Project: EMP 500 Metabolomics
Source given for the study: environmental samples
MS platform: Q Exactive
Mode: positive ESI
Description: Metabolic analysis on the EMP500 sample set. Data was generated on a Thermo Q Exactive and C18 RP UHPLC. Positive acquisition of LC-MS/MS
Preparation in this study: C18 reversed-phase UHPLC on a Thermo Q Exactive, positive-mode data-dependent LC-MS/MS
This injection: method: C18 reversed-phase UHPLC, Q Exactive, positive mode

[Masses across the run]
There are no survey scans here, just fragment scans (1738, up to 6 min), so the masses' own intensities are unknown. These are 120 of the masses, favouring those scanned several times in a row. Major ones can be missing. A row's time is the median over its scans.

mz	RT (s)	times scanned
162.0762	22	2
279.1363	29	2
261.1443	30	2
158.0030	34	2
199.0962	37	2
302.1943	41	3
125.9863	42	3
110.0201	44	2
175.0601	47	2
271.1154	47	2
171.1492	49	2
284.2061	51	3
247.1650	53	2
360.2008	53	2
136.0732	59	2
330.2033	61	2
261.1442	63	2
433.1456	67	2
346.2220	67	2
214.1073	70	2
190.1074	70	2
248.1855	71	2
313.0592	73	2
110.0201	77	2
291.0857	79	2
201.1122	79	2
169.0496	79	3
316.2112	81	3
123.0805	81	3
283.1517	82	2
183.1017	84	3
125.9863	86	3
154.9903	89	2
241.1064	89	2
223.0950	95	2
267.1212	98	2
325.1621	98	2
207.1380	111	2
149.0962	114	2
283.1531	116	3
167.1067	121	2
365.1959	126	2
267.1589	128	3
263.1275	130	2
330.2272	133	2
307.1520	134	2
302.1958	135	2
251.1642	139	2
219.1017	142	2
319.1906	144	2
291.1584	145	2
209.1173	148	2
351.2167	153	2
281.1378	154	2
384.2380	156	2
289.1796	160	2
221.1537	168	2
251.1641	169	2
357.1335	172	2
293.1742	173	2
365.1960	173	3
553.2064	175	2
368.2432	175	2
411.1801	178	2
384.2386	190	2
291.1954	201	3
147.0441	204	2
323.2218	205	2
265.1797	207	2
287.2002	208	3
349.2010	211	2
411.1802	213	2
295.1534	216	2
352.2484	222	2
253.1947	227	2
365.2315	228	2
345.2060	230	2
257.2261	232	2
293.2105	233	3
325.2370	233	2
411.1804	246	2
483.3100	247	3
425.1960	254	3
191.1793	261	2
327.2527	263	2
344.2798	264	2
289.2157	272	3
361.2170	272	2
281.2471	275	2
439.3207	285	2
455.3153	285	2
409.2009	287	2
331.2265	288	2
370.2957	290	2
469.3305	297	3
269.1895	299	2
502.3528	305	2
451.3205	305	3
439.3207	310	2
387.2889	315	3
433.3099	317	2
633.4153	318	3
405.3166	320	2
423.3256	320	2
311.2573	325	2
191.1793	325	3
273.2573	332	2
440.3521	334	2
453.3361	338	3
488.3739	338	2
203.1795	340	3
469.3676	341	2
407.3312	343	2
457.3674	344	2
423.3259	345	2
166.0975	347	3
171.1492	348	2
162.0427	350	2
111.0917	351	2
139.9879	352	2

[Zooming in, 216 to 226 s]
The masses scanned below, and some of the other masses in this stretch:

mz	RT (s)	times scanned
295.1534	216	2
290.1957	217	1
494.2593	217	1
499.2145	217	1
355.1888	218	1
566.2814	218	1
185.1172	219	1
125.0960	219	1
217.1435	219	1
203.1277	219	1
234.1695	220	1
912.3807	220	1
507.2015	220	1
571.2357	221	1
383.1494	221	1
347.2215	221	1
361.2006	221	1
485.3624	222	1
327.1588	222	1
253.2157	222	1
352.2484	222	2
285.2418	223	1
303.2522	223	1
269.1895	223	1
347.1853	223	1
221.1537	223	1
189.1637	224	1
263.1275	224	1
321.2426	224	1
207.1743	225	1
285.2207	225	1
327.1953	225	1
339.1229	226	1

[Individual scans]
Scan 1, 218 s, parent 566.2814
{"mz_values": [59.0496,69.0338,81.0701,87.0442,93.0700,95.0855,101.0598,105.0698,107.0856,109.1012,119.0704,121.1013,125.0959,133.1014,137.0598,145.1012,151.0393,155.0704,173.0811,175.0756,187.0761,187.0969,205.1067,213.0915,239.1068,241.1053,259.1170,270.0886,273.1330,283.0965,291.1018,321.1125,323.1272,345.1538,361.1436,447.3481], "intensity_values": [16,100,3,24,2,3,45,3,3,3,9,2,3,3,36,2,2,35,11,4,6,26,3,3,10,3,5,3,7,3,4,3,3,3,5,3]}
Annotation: Tentative composition C25H44NO13+. Confidence 0.51.
Peak formulas, by exact mass: 291.1018 C19H15O3+; 273.1330 C13H21O6+; 259.1170 C12H19O6+; 239.1068 C16H15O2+; 187.0969 C9H15O4+; 187.0761 C12H11O2+; 173.0811 C8H13O4+; 155.0704 C8H11O3+; 137.0598 C8H9O2+; 119.0704 C5H11O3+; 101.0598 C5H9O2+; 87.0442 C4H7O2+; 69.0338 C4H5O+; 59.0496 C3H7O+

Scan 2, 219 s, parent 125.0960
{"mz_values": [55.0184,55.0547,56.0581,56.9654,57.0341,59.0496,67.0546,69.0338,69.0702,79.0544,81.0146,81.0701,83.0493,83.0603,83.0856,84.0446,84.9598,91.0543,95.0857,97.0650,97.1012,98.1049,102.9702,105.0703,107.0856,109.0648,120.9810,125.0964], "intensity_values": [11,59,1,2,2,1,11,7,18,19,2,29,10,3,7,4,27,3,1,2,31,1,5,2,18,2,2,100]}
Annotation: Composition C8H13O+; not identified further. May be an in-source fragment. Confidence 1.00.
Peak formulas, by exact mass: 125.0964 C8H13O+ precursor; 107.0856 C8H11+ loss of H2O; 97.1012 C7H13+ loss of CO; 91.0543 C7H7+; 83.0856 C6H11+ loss of C2H2O; 83.0493 C5H7O+ loss of C3H6; 81.0701 C6H9+ loss of C2H4O; 79.0544 C6H7+ loss of C2H6O; 69.0702 C5H9+ loss of C3H4O; 69.0338 C4H5O+ loss of C4H8; 67.0546 C5H7+ loss of C3H6O; 55.0547 C4H7+ loss of C4H6O; 55.0184 C3H3O+ loss of C5H10

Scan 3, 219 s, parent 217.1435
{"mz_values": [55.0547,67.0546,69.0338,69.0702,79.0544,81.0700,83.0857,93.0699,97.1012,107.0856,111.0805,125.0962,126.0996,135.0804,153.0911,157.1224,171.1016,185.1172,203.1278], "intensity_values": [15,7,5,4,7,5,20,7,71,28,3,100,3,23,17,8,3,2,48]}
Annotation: Likely Dimethyl azelate, COC(=O)CCCCCCCC(=O)OC (C11H20O4, [M+H]+). Confidence 0.71. Likely class: Fatty Acyls.
Possible structures for C11H20O4 [M+H]+ (probability): Dimethyl azelate, COC(=O)CCCCCCCC(=O)OC (71%); 10-Methoxy-10-oxodecanoic acid, COC(=O)CCCCCCCCC(=O)O (4%); other (25%)
Peak formulas, by exact mass: 203.1278 C10H19O4+ loss of CH2; 157.1224 C9H17O2+ loss of C2H4O2; 153.0911 C9H13O2+; 135.0804 C9H11O+; 125.0962 C8H13O+ loss of C3H8O3; 107.0856 C8H11+; 97.1012 C7H13+; 93.0699 C7H9+; 83.0857 C6H11+; 81.0700 C6H9+; 79.0544 C6H7+; 69.0338 C4H5O+; 67.0546 C5H7+; 55.0547 C4H7+

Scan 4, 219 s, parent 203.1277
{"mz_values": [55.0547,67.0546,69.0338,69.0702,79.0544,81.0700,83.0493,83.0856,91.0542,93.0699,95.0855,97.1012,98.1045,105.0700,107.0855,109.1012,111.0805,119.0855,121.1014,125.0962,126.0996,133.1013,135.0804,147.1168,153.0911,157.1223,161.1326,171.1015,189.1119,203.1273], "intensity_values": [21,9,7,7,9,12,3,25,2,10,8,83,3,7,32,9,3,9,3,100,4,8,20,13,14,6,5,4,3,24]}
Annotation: Composition C10H19O4+; not identified further. May be an in-source fragment. Confidence 1.00.
Peak formulas, by exact mass: 203.1273 C10H19O4+ precursor; 157.1223 C9H17O2+ loss of CH2O2; 153.0911 C9H13O2+; 135.0804 C9H11O+; 125.0962 C8H13O+ loss of C2H6O3; 119.0855 C9H11+; 109.1012 C8H13+ loss of C2H6O4; 107.0855 C8H11+; 105.0700 C8H9+; 97.1012 C7H13+; 95.0855 C7H11+; 93.0699 C7H9+; 83.0856 C6H11+; 81.0700 C6H9+; 79.0544 C6H7+; 69.0702 C5H9+; 69.0338 C4H5O+; 67.0546 C5H7+; 55.0547 C4H7+

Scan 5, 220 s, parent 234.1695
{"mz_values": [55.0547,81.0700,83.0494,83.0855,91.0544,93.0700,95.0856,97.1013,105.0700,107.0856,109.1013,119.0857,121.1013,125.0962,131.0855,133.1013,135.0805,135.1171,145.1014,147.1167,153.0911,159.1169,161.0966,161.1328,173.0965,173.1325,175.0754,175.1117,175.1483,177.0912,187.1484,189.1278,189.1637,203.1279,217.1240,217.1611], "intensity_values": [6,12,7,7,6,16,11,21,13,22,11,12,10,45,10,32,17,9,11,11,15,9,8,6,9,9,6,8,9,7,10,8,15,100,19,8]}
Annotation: Comes out with scan 3, and together they fit one molecule, C11H20O4, as [M+H]+ there and [M+NH4]+ here. So this ion is probably C11H24NO4+.
Possible structures for C11H20O4 [M+NH4]+ (probability): Dimethyl azelate, COC(=O)CCCCCCCC(=O)OC (32%); other (68%)
Peak formulas, by exact mass: 203.1279 C10H19O4+ loss of CH5N; 153.0911 C9H13O2+; 135.0805 C9H11O+; 125.0962 C8H13O+; 119.0857 C9H11+; 109.1013 C8H13+; 107.0856 C8H11+; 105.0700 C8H9+; 97.1013 C7H13+; 95.0856 C7H11+; 93.0700 C7H9+; 91.0544 C7H7+; 83.0855 C6H11+; 83.0494 C5H7O+; 81.0700 C6H9+; 55.0547 C4H7+

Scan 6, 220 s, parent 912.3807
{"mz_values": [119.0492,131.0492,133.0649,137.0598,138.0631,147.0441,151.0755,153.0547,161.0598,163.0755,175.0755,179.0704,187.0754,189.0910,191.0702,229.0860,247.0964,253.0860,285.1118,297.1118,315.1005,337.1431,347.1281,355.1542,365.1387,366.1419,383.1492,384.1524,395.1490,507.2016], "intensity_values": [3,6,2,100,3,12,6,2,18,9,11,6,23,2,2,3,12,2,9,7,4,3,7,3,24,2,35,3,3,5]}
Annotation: Tentative composition C50H58NO15+. Confidence 0.57.
Peak formulas, by exact mass: 507.2016 C29H31O8+; 383.1492 C22H23O6+; 365.1387 C22H21O5+; 347.1281 C22H19O4+; 297.1118 C18H17O4+; 285.1118 C17H17O4+; 247.0964 C14H15O4+; 187.0754 C12H11O2+; 179.0704 C10H11O3+; 175.0755 C11H11O2+; 163.0755 C10H11O2+; 161.0598 C10H9O2+; 151.0755 C9H11O2+; 147.0441 C9H7O2+; 137.0598 C8H9O2+; 131.0492 C9H7O+

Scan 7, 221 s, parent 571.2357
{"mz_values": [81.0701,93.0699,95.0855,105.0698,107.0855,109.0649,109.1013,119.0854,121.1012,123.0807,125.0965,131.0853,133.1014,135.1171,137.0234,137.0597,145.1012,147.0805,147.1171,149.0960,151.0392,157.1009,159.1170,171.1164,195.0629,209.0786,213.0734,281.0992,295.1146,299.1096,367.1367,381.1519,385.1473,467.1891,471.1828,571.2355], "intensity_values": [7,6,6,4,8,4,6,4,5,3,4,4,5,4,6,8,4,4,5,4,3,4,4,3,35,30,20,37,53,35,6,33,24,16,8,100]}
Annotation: Ion C25H40NaO13+, likely [M+Na]+ of C25H40O13; structure open. Confidence 0.98. Likely class: Carboxylic acids and derivatives.
Possible structures for C25H40O13 [M+Na]+ (probability): CCC(O)C(=O)OC(CC)C(=O)OC(CC)C(=O)OC(CC)C(=O)OC(CC)C(=O)OC(CC)C(=O)OC (7%); COC(=O)CC(C)OC(=O)CC(C)OC(=O)CC(C)OC(=O)CC(C)OC(=O)CC(C)OC(=O)CC(C)O (in silico) (6%); other (87%)
Peak formulas, by exact mass: 571.2355 C25H40NaO13+ precursor; 471.1828 C20H32NaO11+; 385.1473 C16H26NaO9+; 381.1519 C17H26NaO8+; 367.1367 C16H24NaO8+; 299.1096 C12H20NaO7+; 295.1146 C13H20NaO6+; 281.0992 C12H18NaO6+; 213.0734 C8H14NaO5+; 209.0786 C9H14NaO4+; 195.0629 C8H12NaO4+; 171.1164 C13H15+; 157.1009 C12H13+; 151.0392 C8H7O3+; 149.0960 C10H13O+; 147.0805 C10H11O+; 137.0597 C8H9O2+; 137.0234 C7H5O3+; 125.0965 C8H13O+; 123.0807 C8H11O+; 119.0854 C9H11+; 109.1013 C8H13+; 109.0649 C7H9O+; 107.0855 C8H11+; 105.0698 C8H9+; 95.0855 C7H11+; 93.0699 C7H9+; 81.0701 C6H9+

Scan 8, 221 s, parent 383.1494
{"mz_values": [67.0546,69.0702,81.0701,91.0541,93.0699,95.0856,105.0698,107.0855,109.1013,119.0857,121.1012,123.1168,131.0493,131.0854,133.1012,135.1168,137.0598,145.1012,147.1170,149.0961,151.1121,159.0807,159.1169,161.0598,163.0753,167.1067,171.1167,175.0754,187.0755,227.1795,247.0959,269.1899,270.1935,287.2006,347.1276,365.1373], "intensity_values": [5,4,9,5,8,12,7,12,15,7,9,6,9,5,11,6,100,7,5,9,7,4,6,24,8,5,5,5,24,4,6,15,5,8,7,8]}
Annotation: Tentative composition C22H23O6+. Confidence 0.59.
Peak formulas, by exact mass: 365.1373 C22H21O5+ loss of H2O; 347.1276 C22H19O4+ loss of 2 H2O; 247.0959 C14H15O4+; 187.0755 C12H11O2+; 175.0754 C11H11O2+; 171.1167 C13H15+; 167.1067 C10H15O2+; 163.0753 C10H11O2+; 161.0598 C10H9O2+; 159.0807 C11H11O+; 151.1121 C10H15O+; 149.0961 C10H13O+; 137.0598 C8H9O2+; 131.0493 C9H7O+; 119.0857 C9H11+; 109.1013 C8H13+; 107.0855 C8H11+; 105.0698 C8H9+; 95.0856 C7H11+; 93.0699 C7H9+; 91.0541 C7H7+; 81.0701 C6H9+; 69.0702 C5H9+; 67.0546 C5H7+

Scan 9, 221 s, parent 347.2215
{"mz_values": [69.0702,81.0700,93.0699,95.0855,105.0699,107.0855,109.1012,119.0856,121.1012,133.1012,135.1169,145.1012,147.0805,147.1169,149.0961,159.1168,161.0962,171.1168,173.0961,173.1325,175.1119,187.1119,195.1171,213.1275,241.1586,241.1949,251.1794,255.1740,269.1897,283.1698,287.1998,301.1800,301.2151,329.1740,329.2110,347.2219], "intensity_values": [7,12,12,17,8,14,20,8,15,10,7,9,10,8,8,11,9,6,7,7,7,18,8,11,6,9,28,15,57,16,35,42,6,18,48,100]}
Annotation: Ion C21H31O4+, likely [M+H]+ of C21H30O4; structure open. Confidence 0.96.
Peak formulas, by exact mass: 347.2219 C21H31O4+ precursor; 329.2110 C21H29O3+ loss of H2O; 301.2151 C20H29O2+ loss of CH2O2; 301.1800 C19H25O3+ loss of C2H6O; 287.1998 C19H27O2+ loss of C2H4O2; 283.1698 C19H23O2+; 269.1897 C19H25O+ loss of C2H6O3; 255.1740 C18H23O+ loss of C3H8O3; 251.1794 C19H23+; 241.1949 C18H25+; 241.1586 C17H21O+; 213.1275 C15H17O+; 187.1119 C13H15O+; 175.1119 C12H15O+; 173.0961 C12H13O+; 171.1168 C13H15+; 161.0962 C11H13O+; 149.0961 C10H13O+; 147.0805 C10H11O+; 119.0856 C9H11+; 109.1012 C8H13+; 107.0855 C8H11+; 105.0699 C8H9+; 95.0855 C7H11+; 93.0699 C7H9+; 81.0700 C6H9+; 69.0702 C5H9+

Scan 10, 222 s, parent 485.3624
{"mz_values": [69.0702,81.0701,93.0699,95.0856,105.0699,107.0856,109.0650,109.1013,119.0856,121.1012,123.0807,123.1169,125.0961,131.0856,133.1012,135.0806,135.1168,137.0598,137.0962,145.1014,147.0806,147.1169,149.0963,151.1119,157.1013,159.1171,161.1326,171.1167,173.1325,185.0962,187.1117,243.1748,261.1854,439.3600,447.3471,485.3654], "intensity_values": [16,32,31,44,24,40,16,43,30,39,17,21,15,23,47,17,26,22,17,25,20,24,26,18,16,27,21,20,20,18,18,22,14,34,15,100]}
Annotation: C31H48O4, [M+H]+: COC(=O)C1(C)CCC2(C)CCC3(C)C(=C2C1)CC(=O)C1C2(C)CCC(O)C(C)(C)C2CCC13C or an isomer (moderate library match). Ambiguous: Methyl glycyrrhetinate (COC(=O)C1(C)CCC2(C)CCC3(C)C(=CC(=O)C4C5(C)CCC(O)C(C)(C)C5CCC43C)C2C1) fits too.
Peak formulas, by exact mass: 485.3654 C31H49O4+ precursor; 171.1167 C13H15+; 161.1326 C12H17+; 157.1013 C12H13+; 149.0963 C10H13O+; 135.0806 C9H11O+; 123.0807 C8H11O+; 119.0856 C9H11+; 109.1013 C8H13+; 109.0650 C7H9O+; 107.0856 C8H11+; 105.0699 C8H9+; 95.0856 C7H11+; 93.0699 C7H9+; 81.0701 C6H9+; 69.0702 C5H9+

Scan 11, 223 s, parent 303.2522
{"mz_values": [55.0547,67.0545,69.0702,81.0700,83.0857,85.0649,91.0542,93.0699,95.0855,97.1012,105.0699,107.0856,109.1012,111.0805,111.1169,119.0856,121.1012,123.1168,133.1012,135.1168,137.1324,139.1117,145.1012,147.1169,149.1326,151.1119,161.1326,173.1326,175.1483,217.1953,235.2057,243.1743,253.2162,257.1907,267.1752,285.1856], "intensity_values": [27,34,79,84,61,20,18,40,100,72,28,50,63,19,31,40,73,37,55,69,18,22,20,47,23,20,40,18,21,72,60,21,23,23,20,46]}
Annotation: Ion C17H35O4+, likely [M+H]+ of C17H34O4; structure open. Confidence 0.99.
Peak formulas, by exact mass: 253.2162 C16H29O2+; 235.2057 C16H27O+; 217.1953 C16H25+; 161.1326 C12H17+; 151.1119 C10H15O+; 149.1326 C11H17+; 139.1117 C9H15O+; 137.1324 C10H17+; 119.0856 C9H11+; 111.1169 C8H15+; 111.0805 C7H11O+; 109.1012 C8H13+; 107.0856 C8H11+; 105.0699 C8H9+; 97.1012 C7H13+; 95.0855 C7H11+; 93.0699 C7H9+; 91.0542 C7H7+; 85.0649 C5H9O+; 83.0857 C6H11+; 81.0700 C6H9+; 69.0702 C5H9+; 67.0545 C5H7+; 55.0547 C4H7+

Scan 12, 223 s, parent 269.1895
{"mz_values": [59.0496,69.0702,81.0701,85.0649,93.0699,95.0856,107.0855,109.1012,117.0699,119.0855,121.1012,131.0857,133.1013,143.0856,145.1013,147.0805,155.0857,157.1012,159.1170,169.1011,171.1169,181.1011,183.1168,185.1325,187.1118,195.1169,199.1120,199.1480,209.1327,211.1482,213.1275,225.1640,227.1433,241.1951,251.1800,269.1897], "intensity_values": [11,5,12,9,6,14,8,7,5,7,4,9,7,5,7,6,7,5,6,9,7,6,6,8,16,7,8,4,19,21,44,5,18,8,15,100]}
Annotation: Composition C19H25O+; not identified further. Confidence 1.00.
Peak formulas, by exact mass: 269.1897 C19H25O+ precursor; 251.1800 C19H23+ loss of H2O; 241.1951 C18H25+ loss of CO; 227.1433 C16H19O+ loss of C3H6; 225.1640 C17H21+ loss of C2H4O; 213.1275 C15H17O+ loss of C4H8; 211.1482 C16H19+ loss of C3H6O; 209.1327 C16H17+ loss of C3H8O; 199.1480 C15H19+ loss of C4H6O; 199.1120 C14H15O+ loss of C5H10; 195.1169 C15H15+ loss of C4H10O; 187.1118 C13H15O+ loss of C6H10; 185.1325 C14H17+ loss of C5H8O; 183.1168 C14H15+ loss of C5H10O; 181.1011 C14H13+ loss of C5H12O; 171.1169 C13H15+ loss of C6H10O; 169.1011 C13H13+; 157.1012 C12H13+; 155.0857 C12H11+; 147.0805 C10H11O+; 143.0856 C11H11+; 119.0855 C9H11+; 117.0699 C9H9+; 109.1012 C8H13+; 107.0855 C8H11+; 95.0856 C7H11+; 93.0699 C7H9+; 85.0649 C5H9O+; 81.0701 C6H9+; 69.0702 C5H9+; 59.0496 C3H7O+

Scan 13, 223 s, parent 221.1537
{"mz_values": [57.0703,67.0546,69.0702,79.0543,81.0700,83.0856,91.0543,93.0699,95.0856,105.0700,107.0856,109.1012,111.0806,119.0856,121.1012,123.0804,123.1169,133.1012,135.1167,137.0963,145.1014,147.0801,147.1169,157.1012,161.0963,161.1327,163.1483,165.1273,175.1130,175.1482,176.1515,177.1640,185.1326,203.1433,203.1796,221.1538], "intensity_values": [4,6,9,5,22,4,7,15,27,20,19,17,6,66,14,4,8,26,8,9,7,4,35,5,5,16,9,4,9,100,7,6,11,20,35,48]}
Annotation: Composition C14H21O2+; not identified further. Confidence 1.00.
Peak formulas, by exact mass: 221.1538 C14H21O2+ precursor; 203.1433 C14H19O+ loss of H2O; 185.1326 C14H17+ loss of 2 H2O; 177.1640 C13H21+ loss of CO2; 175.1482 C13H19+ loss of CH2O2; 165.1273 C11H17O+ loss of C3H4O; 163.1483 C12H19+ loss of C2H2O2; 161.1327 C12H17+ loss of C2H4O2; 161.0963 C11H13O+ loss of C3H8O; 157.1012 C12H13+; 147.0801 C10H11O+ loss of C4H10O; 137.0963 C9H13O+ loss of C5H8O; 123.0804 C8H11O+ loss of C6H10O; 119.0856 C9H11+; 111.0806 C7H11O+; 109.1012 C8H13+; 107.0856 C8H11+; 105.0700 C8H9+; 95.0856 C7H11+; 93.0699 C7H9+; 91.0543 C7H7+; 83.0856 C6H11+; 81.0700 C6H9+; 79.0543 C6H7+; 69.0702 C5H9+; 67.0546 C5H7+; 57.0703 C4H9+

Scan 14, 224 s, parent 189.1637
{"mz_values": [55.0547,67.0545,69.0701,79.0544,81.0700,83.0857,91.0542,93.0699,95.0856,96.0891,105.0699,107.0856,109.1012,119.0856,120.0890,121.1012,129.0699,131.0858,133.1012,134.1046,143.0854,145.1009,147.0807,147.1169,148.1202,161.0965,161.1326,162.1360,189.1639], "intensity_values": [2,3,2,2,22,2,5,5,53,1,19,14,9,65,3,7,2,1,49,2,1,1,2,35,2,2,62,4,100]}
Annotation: Composition C14H21+; not identified further. Confidence 1.00.
Peak formulas, by exact mass: 189.1639 C14H21+ precursor; 161.1326 C12H17+ loss of C2H4; 119.0856 C9H11+ loss of C5H10; 109.1012 C8H13+ loss of C6H8; 107.0856 C8H11+ loss of C6H10; 105.0699 C8H9+ loss of C6H12; 95.0856 C7H11+ loss of C7H10; 93.0699 C7H9+ loss of C7H12; 91.0542 C7H7+ loss of C7H14; 81.0700 C6H9+; 67.0545 C5H7+

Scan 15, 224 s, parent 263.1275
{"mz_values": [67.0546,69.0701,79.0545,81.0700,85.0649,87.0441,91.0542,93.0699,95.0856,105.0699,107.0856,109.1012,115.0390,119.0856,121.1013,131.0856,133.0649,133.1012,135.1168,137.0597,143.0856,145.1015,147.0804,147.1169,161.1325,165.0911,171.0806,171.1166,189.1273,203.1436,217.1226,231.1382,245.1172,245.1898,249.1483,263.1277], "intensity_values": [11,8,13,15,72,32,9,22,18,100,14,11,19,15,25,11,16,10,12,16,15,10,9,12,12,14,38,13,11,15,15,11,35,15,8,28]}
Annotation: Composition C15H19O4+; not identified further. Confidence 0.99.
Peak formulas, by exact mass: 263.1277 C15H19O4+ precursor; 245.1172 C15H17O3+ loss of H2O; 217.1226 C14H17O2+ loss of CH2O2; 189.1273 C13H17O+ loss of C2H2O3; 171.1166 C13H15+ loss of C2H4O4; 171.0806 C12H11O+ loss of C3H8O3; 165.0911 C10H13O2+ loss of C5H6O2; 161.1325 C12H17+; 147.0804 C10H11O+; 143.0856 C11H11+; 137.0597 C8H9O2+; 133.0649 C9H9O+; 119.0856 C9H11+; 115.0390 C5H7O3+; 109.1012 C8H13+; 107.0856 C8H11+; 105.0699 C8H9+; 95.0856 C7H11+; 93.0699 C7H9+; 91.0542 C7H7+; 87.0441 C4H7O2+; 85.0649 C5H9O+; 81.0700 C6H9+; 79.0545 C6H7+; 69.0701 C5H9+; 67.0546 C5H7+

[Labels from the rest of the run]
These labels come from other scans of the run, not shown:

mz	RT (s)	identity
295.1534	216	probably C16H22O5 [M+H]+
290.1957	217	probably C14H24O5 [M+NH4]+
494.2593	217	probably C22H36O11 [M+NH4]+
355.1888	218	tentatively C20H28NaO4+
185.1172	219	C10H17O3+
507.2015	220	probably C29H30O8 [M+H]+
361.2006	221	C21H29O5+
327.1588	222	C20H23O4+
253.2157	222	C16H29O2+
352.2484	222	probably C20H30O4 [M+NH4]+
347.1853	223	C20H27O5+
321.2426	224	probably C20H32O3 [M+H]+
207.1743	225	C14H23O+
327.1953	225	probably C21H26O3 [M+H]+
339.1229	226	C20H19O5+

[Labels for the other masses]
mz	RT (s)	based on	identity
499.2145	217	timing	probably [M+Na]+ of the molecule that gives 494.2593 (C22H36O11)
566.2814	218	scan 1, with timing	probably [M+NH4]+ of the molecule that gives 571.2357 (C25H40O13)
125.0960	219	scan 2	C8H13O+
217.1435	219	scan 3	likely Dimethyl azelate, C11H20O4 [M+H]+
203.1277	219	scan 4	C10H19O4+
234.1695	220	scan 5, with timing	probably [M+NH4]+ of the molecule that gives 217.1435 (likely Dimethyl azelate)
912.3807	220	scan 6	tentatively C50H58NO15+
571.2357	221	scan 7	probably C25H40O13 [M+Na]+
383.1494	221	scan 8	tentatively C22H23O6+
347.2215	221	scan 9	probably C21H30O4 [M+H]+
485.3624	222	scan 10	tentatively COC(=O)C1(C)CCC2(C)CCC3(C)C(=C2C1)CC(=O)C1C2(C)CCC(O)C(C)(C)C2CCC13C or an isomer, C31H48O4 [M+H]+
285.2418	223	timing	probably [M+H-H2O]+ of the molecule that gives 303.2522 (C17H34O4)
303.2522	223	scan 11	probably C17H34O4 [M+H]+
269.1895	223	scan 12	C19H25O+
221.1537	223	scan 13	C14H21O2+
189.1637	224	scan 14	C14H21+
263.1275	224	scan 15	C15H19O4+
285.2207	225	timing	probably [M+H-2H2O]+ of the molecule that gives 321.2426 (C20H32O3)

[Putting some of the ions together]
- At 217 s, 2 masses probably come from one molecule, C22H36O11: 494.2593 [M+NH4]+ and 499.2145 [M+Na]+.
- At 219 s, 2 masses probably come from one molecule, likely Dimethyl azelate (C11H20O4): 217.1435 [M+H]+ and 234.1695 [M+NH4]+.
- At 221 s, 2 masses probably come from one molecule, C25H40O13: 571.2357 [M+Na]+ and 566.2814 [M+NH4]+.
- At 223 s, 2 masses probably come from one molecule, C17H34O4: 303.2522 [M+H]+ and 285.2418 [M+H-H2O]+.
- At 224 s, 2 masses probably come from one molecule, C20H32O3: 321.2426 [M+H]+ and 285.2207 [M+H-2H2O]+.